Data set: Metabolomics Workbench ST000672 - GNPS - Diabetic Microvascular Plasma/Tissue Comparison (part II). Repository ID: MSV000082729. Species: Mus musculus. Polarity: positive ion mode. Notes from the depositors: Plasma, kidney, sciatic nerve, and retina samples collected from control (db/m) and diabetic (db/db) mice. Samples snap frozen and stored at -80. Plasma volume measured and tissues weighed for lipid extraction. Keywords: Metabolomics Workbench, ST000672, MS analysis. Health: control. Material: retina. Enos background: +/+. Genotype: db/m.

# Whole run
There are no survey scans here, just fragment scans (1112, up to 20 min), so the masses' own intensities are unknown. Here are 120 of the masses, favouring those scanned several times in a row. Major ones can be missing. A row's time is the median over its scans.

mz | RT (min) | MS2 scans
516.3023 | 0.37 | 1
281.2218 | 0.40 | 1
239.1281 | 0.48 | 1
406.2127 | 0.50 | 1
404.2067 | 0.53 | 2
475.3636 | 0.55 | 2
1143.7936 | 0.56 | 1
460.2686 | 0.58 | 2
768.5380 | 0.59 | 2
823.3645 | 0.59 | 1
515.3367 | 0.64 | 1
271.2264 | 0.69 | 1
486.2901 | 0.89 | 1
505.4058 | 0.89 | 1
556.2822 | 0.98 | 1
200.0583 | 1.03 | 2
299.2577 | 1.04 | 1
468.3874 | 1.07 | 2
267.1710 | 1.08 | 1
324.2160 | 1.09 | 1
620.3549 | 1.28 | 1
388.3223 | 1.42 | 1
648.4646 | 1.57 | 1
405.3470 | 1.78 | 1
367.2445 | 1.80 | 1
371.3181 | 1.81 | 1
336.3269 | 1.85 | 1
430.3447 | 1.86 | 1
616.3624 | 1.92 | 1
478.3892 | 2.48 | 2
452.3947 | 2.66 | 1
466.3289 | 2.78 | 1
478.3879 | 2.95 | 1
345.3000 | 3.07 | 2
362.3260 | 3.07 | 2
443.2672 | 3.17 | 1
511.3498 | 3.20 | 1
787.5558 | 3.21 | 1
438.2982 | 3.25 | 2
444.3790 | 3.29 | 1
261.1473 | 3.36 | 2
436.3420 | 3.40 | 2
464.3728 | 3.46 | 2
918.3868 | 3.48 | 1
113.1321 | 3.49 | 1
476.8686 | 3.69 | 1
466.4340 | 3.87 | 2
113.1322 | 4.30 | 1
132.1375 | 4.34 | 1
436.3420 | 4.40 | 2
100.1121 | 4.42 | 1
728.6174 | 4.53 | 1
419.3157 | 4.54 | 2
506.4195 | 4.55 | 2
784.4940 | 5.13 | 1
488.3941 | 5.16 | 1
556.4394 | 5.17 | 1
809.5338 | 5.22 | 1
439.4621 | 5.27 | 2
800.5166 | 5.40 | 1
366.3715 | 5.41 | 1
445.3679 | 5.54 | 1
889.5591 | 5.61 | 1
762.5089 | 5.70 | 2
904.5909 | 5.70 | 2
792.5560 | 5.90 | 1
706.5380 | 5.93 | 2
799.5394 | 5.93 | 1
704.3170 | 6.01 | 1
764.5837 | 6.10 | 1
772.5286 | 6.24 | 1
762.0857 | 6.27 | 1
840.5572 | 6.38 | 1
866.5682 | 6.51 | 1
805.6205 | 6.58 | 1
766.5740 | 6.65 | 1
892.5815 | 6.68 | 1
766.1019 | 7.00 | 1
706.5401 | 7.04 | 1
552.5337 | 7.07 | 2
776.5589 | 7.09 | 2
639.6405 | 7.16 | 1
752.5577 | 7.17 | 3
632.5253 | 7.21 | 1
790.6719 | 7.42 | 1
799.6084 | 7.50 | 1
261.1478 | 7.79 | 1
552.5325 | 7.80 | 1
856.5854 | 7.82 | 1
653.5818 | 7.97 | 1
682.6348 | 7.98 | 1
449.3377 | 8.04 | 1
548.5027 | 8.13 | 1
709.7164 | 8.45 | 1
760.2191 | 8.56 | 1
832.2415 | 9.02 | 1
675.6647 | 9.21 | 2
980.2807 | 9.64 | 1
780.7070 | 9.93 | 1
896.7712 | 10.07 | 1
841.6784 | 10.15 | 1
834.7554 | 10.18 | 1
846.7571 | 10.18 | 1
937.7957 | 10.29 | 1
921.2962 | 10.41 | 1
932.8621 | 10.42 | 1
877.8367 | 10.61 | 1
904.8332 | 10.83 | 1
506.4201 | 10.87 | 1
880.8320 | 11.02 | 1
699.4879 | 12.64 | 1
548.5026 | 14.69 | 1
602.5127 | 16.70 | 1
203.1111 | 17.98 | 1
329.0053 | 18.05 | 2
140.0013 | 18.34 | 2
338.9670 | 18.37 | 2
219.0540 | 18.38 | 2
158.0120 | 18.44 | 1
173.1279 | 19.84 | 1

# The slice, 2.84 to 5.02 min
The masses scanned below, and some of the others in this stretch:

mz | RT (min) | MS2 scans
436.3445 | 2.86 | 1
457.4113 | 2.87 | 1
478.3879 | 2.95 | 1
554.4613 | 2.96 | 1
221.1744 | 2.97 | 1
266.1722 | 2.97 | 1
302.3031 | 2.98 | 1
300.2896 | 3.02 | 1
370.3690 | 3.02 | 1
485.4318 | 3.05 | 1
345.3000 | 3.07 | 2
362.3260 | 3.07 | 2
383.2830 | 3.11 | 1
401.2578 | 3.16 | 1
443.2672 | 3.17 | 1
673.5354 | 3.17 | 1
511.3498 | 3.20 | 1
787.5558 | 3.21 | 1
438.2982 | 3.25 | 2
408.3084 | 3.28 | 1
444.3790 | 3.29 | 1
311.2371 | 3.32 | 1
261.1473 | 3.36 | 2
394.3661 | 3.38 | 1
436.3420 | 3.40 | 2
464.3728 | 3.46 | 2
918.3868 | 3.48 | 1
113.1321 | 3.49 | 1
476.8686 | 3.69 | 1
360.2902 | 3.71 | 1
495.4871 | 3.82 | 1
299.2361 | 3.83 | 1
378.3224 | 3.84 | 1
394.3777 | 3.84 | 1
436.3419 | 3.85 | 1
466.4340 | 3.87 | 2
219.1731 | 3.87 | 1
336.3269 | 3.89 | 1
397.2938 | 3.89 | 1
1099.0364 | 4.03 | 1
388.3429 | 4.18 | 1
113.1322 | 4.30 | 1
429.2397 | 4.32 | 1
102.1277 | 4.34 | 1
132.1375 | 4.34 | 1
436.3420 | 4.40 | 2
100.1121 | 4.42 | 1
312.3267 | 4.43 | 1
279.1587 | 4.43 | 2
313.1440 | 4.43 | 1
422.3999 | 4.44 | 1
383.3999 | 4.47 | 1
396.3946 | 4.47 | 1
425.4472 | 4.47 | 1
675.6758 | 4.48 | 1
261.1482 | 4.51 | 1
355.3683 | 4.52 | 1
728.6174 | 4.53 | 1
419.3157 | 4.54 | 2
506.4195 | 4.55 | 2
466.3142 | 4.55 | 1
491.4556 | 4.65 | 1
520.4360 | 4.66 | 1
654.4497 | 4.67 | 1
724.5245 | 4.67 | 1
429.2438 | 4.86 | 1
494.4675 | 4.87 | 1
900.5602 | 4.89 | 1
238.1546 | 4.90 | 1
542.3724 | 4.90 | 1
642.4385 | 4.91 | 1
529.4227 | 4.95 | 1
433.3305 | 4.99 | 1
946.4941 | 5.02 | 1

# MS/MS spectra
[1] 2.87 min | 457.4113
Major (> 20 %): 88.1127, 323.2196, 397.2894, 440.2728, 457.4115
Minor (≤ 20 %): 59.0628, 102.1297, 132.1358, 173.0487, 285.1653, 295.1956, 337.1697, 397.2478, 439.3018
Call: Small ions: 88.1127 C5H14N+.

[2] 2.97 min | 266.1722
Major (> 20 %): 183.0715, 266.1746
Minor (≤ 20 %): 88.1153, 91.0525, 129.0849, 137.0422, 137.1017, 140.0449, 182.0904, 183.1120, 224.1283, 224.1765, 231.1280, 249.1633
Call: Ion formula C13H25NNaO3+; adduct and structure open. Another ion of the same compound would help confirm this.

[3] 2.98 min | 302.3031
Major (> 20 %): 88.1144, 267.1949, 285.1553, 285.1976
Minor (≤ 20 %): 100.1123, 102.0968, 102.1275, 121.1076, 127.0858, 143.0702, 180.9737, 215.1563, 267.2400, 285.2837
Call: Best ion formula, uncertain: C18H40NO2+. A better scan would help confirm this.

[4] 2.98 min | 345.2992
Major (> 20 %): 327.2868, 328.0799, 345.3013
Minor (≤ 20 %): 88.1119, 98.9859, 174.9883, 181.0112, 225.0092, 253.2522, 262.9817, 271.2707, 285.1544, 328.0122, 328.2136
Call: Ion formula C20H41O4+; adduct and structure open. A better scan would help confirm this.

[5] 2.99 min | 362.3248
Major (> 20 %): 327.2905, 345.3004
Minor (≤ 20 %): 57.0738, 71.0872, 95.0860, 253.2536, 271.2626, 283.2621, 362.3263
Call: Probably MG 17:0, C20H40O4, as [M+NH4]+.
Peak formulas, by exact mass:
- 362.3263 C20H44NO4+ precursor
- 345.3004 C20H41O4+ loss of NH3
- 327.2905 C20H39O3+ loss of H2O + NH3
- 271.2626 C17H35O2+ loss of C3H9NO2
- 253.2536 C17H33O+

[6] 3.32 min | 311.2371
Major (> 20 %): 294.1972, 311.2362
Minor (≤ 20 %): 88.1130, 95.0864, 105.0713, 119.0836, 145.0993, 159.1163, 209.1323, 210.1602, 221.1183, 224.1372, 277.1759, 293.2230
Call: Ion formula C22H31O+; adduct and structure open.

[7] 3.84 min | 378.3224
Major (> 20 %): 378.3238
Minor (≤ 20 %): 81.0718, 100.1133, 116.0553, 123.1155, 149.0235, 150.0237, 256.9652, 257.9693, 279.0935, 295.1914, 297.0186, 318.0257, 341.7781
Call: Not annotated.

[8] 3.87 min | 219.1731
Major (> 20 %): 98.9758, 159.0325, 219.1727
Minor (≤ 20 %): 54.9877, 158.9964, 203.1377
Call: Best ion formula, uncertain: C15H23O+. The call may need more than this one scan. Much of the strong signal is not assigned to this ion.

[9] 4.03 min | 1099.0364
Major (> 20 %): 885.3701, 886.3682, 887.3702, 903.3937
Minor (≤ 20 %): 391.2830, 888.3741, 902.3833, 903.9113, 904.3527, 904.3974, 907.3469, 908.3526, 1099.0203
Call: Best ion formula, uncertain: C71H136NO6+. Much of the strong signal is not assigned to this ion.

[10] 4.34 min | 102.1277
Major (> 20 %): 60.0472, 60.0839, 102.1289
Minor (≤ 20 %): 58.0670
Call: Best ion formula, uncertain: C6H16N+.

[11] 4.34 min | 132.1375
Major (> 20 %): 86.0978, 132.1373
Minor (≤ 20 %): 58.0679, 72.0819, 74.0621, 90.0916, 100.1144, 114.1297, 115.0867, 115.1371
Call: Best ion formula, uncertain: C7H18NO+. A better scan would help confirm this.

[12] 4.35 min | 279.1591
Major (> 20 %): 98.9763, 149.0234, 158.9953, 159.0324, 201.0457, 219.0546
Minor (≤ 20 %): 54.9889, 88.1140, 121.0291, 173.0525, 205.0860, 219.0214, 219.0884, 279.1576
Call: Best ion formula, uncertain: C16H23O4+. May be an in-source fragment. Much of the strong signal is not assigned to this ion.

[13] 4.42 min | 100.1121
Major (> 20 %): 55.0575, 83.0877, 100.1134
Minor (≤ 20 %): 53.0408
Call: Best ion formula, uncertain: C6H14N+. A better scan would help confirm this.

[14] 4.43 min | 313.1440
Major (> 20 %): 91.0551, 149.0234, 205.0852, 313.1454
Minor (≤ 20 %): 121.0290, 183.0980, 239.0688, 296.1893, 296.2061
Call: [M+H]+ of C19H20O4; probably Benzyl butyl phthalate, CCCCOC(=O)c1ccccc1C(=O)OCc1ccccc1 or a near isomer. Likely class: Benzene and substituted derivatives.
Chance of each structure for C19H20O4 [M+H]+:
- Benzyl butyl phthalate, CCCCOC(=O)c1ccccc1C(=O)OCc1ccccc1, p=0.44
- none of these, p=0.56
Peak formulas, by exact mass:
- 313.1454 C19H21O4+ precursor
- 239.0688 C15H11O3+ loss of C4H10O
- 205.0852 C12H13O3+
- 149.0234 C8H5O3+
- 121.0290 C7H5O2+
- 91.0551 C7H7+

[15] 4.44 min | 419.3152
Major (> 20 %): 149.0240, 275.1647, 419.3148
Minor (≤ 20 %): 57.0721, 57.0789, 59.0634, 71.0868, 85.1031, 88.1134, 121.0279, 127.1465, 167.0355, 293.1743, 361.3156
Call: Best ion formula, uncertain: C26H43O4+. Likely class: Benzene and substituted derivatives. A better scan would help confirm this.
Chance of each structure for C26H42O4 [M+H]+:
- Diisononyl phthalate, CC(C)CCCCCCOC(=O)c1ccccc1C(=O)OCCCCCCC(C)C, p=0.09
- bis(4,6-dimethylheptyl) benzene-1,2-dicarboxylate, CC(C)CC(C)CCCOC(=O)c1ccccc1C(=O)OCCCC(C)CC(C)C, p=0.03
- none of these, p=0.88
Peak formulas, by exact mass:
- 419.3148 C26H43O4+ precursor
- 293.1743 C17H25O4+
- 275.1647 C17H23O3+
- 149.0240 C8H5O3+
- 121.0279 C7H5O2+

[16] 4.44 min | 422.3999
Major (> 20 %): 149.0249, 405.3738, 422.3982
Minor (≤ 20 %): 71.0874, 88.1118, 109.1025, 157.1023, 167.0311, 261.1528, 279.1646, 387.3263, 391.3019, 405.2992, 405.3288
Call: Best ion formula, uncertain: C27H52NO2+.
Peak formulas, by exact mass:
- 422.3982 C27H52NO2+ precursor
- 405.3738 C27H49O2+ loss of NH3
- 88.1118 C5H14N+

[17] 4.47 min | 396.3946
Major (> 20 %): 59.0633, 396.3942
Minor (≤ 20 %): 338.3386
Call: Best ion formula, uncertain: C24H50N3O+. Another ion of the same compound would help confirm this. Much of the strong signal is not assigned to this ion.

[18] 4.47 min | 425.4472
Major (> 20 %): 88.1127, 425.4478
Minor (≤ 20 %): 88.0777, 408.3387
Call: Small ions: 88.1127 C5H14N+. Ranked ion formulas (unconfirmed): C27H57N2O+, score 0.22.

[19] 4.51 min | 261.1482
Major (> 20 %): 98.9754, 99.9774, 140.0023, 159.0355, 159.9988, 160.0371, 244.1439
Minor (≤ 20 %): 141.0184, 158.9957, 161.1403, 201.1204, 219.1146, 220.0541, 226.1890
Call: Small ions: 161.1403 C6H17N4O+.

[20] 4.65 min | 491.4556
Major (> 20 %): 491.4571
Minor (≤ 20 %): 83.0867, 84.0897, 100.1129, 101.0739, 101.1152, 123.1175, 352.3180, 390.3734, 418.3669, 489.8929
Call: [M+H]+ of C31H58N2O2; a weak lead is CCCCCCCCCCCCCCCCCCC1CC(=O)N(C2CC(C)(C)NC(C)(C)C2)C1=O or something close to it.
Peak formulas, by exact mass:
- 491.4571 C31H59N2O2+ precursor
- 418.3669 C27H48NO2+ loss of C4H11N
- 390.3734 C26H48NO+
- 123.1175 C9H15+
- 100.1129 C6H14N+

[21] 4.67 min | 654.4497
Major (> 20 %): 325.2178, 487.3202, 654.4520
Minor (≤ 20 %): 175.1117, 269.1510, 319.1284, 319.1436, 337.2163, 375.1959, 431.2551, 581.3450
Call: [M+NH4]+ of C43H56O4; a weak lead is CC(C)(C)c1ccc(O)c(Cc2cc(C(C)(C)C)cc(Cc3cc(C(C)(C)C)cc(Cc4cc(C(C)(C)C)ccc4O)c3O)c2O)c1 or something close to it. Likely class: Benzene and substituted derivatives.
Chance of each structure for C43H56O4 [M+NH4]+:
- CC(C)(C)c1ccc(O)c(Cc2cc(C(C)(C)C)cc(Cc3cc(C(C)(C)C)cc(Cc4cc(C(C)(C)C)ccc4O)c3O)c2O)c1, p=0.28
- CC(C)(C)c1cc(Cc2ccc(O)c(C(C)(C)C)c2)c(O)c(Cc2cc(C(C)(C)C)cc(Cc3ccc(O)c(C(C)(C)C)c3)c2O)c1, p=0.06
- CC(C)(C)c1cc(C(c2ccc(O)c(C(C)(C)C)c2)C(C)(c2ccc(O)c(C(C)(C)C)c2)c2ccc(O)c(C(C)(C)C)c2)ccc1O, p=0.04
- none of these, p=0.62
Peak formulas, by exact mass:
- 654.4520 C43H60NO4+ precursor
- 487.3202 C33H43O3+
- 431.2551 C29H35O3+
- 375.1959 C25H27O3+
- 337.2163 C23H29O2+
- 325.2178 C22H29O2+
- 175.1117 C12H15O+

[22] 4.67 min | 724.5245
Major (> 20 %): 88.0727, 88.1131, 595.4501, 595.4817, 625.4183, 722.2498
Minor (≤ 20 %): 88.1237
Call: Best ion formula, uncertain: C39H76NNaO7P+. Another ion of the same compound would help confirm this.
Peak formulas, by exact mass:
- 625.4183 C33H63NaO7P+ loss of C6H13N
- 595.4817 C34H69NaO4P+
- 88.1131 C5H14N+

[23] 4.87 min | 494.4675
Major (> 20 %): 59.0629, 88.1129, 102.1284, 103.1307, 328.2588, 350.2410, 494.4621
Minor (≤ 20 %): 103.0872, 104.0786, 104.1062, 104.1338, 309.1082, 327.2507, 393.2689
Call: Small ions: 104.1062 C5H14NO+, 103.0872 C4H11N2O+, 102.1284 C6H16N+, 88.1129 C5H14N+.

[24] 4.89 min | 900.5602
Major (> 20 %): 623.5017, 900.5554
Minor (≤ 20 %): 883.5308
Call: Tentatively the lipid PI 38:6 (C47H79O13P, [M+NH4]+).
Peak formulas, by exact mass:
- 900.5554 C47H83NO13P+ precursor
- 883.5308 C47H80O13P+ loss of NH3

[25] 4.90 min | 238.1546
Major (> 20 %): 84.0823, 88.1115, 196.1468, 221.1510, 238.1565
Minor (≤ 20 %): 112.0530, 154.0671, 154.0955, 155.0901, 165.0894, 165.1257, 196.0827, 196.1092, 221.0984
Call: Small ions: 88.1115 C5H14N+. Ranked ion formulas (unconfirmed): C12H20N3O2+, score 0.11.

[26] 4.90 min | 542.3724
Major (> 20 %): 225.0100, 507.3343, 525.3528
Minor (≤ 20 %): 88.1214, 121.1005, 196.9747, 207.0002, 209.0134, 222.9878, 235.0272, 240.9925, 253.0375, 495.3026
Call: Losses from the precursor: H2O + NH3 to 507.3343. Small ions: 121.1005 C9H13+.

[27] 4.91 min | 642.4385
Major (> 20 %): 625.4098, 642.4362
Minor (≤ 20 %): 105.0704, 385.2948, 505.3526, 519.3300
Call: Best ion formula, uncertain: C38H60NO7+.
Chance of each structure for C38H56O7 [M+NH4]+:
- CCCCCCCCCCCCCCCC(=O)OCC(O)C1OC(c2ccc(C)cc2)OC2COC(c3ccc(C)cc3)OC21 (in silico), p=0.10
- none of these, p=0.90
Peak formulas, by exact mass:
- 642.4362 C38H60NO7+ precursor
- 625.4098 C38H57O7+ loss of NH3
- 505.3526 C30H49O6+
- 385.2948 C22H41O5+
- 105.0704 C8H9+

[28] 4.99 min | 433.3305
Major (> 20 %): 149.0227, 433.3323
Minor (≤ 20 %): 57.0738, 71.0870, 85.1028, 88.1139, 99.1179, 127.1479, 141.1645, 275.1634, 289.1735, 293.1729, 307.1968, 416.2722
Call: Ion C27H45O4+, likely [M+H]+ of C27H44O4; structure open. Likely class: Benzene and substituted derivatives. A better scan would help confirm this.
Peak formulas, by exact mass:
- 433.3323 C27H45O4+ precursor
- 293.1729 C17H25O4+
- 275.1634 C17H23O3+
- 149.0227 C8H5O3+
- 141.1645 C10H21+
- 127.1479 C9H19+
- 99.1179 C7H15+

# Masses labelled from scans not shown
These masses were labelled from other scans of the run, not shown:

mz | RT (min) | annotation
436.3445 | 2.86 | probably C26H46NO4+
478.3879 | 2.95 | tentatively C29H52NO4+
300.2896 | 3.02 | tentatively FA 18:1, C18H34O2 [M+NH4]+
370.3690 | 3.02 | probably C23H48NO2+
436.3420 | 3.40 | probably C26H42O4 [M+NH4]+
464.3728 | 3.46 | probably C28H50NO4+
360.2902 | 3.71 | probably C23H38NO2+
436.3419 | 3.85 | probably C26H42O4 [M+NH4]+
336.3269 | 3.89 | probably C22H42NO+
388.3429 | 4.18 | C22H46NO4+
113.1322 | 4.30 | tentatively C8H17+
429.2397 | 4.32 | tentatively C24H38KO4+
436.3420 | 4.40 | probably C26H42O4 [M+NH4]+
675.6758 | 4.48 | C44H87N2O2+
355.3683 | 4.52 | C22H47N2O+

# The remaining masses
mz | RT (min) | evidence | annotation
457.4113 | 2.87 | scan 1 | unlabelled
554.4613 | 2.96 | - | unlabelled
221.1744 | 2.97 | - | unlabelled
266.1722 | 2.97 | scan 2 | probably C13H25NNaO3+
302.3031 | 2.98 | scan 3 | tentatively C18H40NO2+
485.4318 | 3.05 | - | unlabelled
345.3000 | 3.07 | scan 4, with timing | probably [M+H]+ of the molecule that gives 362.3260 (likely MG 17:0)
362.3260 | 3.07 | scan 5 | likely MG 17:0, C20H40O4 [M+NH4]+
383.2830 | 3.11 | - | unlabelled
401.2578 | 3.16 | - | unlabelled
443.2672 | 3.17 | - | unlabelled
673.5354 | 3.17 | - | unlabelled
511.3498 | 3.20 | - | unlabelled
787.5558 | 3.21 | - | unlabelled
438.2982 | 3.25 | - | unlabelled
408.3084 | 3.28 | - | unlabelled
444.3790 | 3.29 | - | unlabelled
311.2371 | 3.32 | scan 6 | probably C22H31O+
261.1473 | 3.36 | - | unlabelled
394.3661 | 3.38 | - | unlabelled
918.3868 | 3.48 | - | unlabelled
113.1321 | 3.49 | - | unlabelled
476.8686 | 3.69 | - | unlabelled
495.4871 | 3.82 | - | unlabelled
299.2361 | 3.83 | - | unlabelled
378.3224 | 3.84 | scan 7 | unlabelled
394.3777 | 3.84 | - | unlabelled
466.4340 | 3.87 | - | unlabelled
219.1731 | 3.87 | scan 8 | tentatively C15H23O+ (the spectrum may be mixed)
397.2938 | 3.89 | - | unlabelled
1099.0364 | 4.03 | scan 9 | tentatively C71H136NO6+ (the spectrum may be mixed)
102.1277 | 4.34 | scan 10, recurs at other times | tentatively C6H16N+ (perhaps background, or a peak's tail)
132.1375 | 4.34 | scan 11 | tentatively C7H18NO+
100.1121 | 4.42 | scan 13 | tentatively C6H14N+
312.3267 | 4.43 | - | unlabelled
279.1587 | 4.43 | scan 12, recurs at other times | tentatively C16H23O4+ (the spectrum may be mixed) (perhaps background, or a peak's tail)
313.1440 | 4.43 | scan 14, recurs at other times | likely Benzyl butyl phthalate or an isomer, C19H20O4 [M+H]+, usually a lab contaminant (perhaps background, or a peak's tail)
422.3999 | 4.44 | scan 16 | tentatively C27H52NO2+
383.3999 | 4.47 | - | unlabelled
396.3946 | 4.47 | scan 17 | tentatively C24H50N3O+ (the spectrum may be mixed)
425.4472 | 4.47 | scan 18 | unlabelled
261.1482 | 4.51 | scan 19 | unlabelled
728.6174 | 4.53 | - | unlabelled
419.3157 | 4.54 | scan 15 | tentatively C26H43O4+
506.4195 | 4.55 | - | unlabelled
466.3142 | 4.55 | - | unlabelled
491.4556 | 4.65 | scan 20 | tentatively CCCCCCCCCCCCCCCCCCC1CC(=O)N(C2CC(C)(C)NC(C)(C)C2)C1=O or an isomer, C31H58N2O2 [M+H]+, usually a lab contaminant
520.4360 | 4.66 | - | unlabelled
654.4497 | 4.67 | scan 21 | tentatively CC(C)(C)c1ccc(O)c(Cc2cc(C(C)(C)C)cc(Cc3cc(C(C)(C)C)cc(Cc4cc(C(C)(C)C)ccc4O)c3O)c2O)c1 or an isomer, C43H56O4 [M+NH4]+, usually a lab contaminant
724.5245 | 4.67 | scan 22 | tentatively C39H76NNaO7P+
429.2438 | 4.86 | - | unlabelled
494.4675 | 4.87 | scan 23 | unlabelled
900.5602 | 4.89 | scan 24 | tentatively PI 38:6, C47H79O13P [M+NH4]+
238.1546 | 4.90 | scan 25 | unlabelled
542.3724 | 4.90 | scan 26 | unlabelled
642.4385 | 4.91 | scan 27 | tentatively C38H60NO7+
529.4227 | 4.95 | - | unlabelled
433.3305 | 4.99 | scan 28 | probably C27H44O4 [M+H]+
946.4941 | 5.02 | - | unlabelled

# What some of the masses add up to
- At 3.07 min, 2 masses probably come from one molecule, likely MG 17:0 (C20H40O4): 362.3260 [M+NH4]+ and 345.3000 [M+H]+.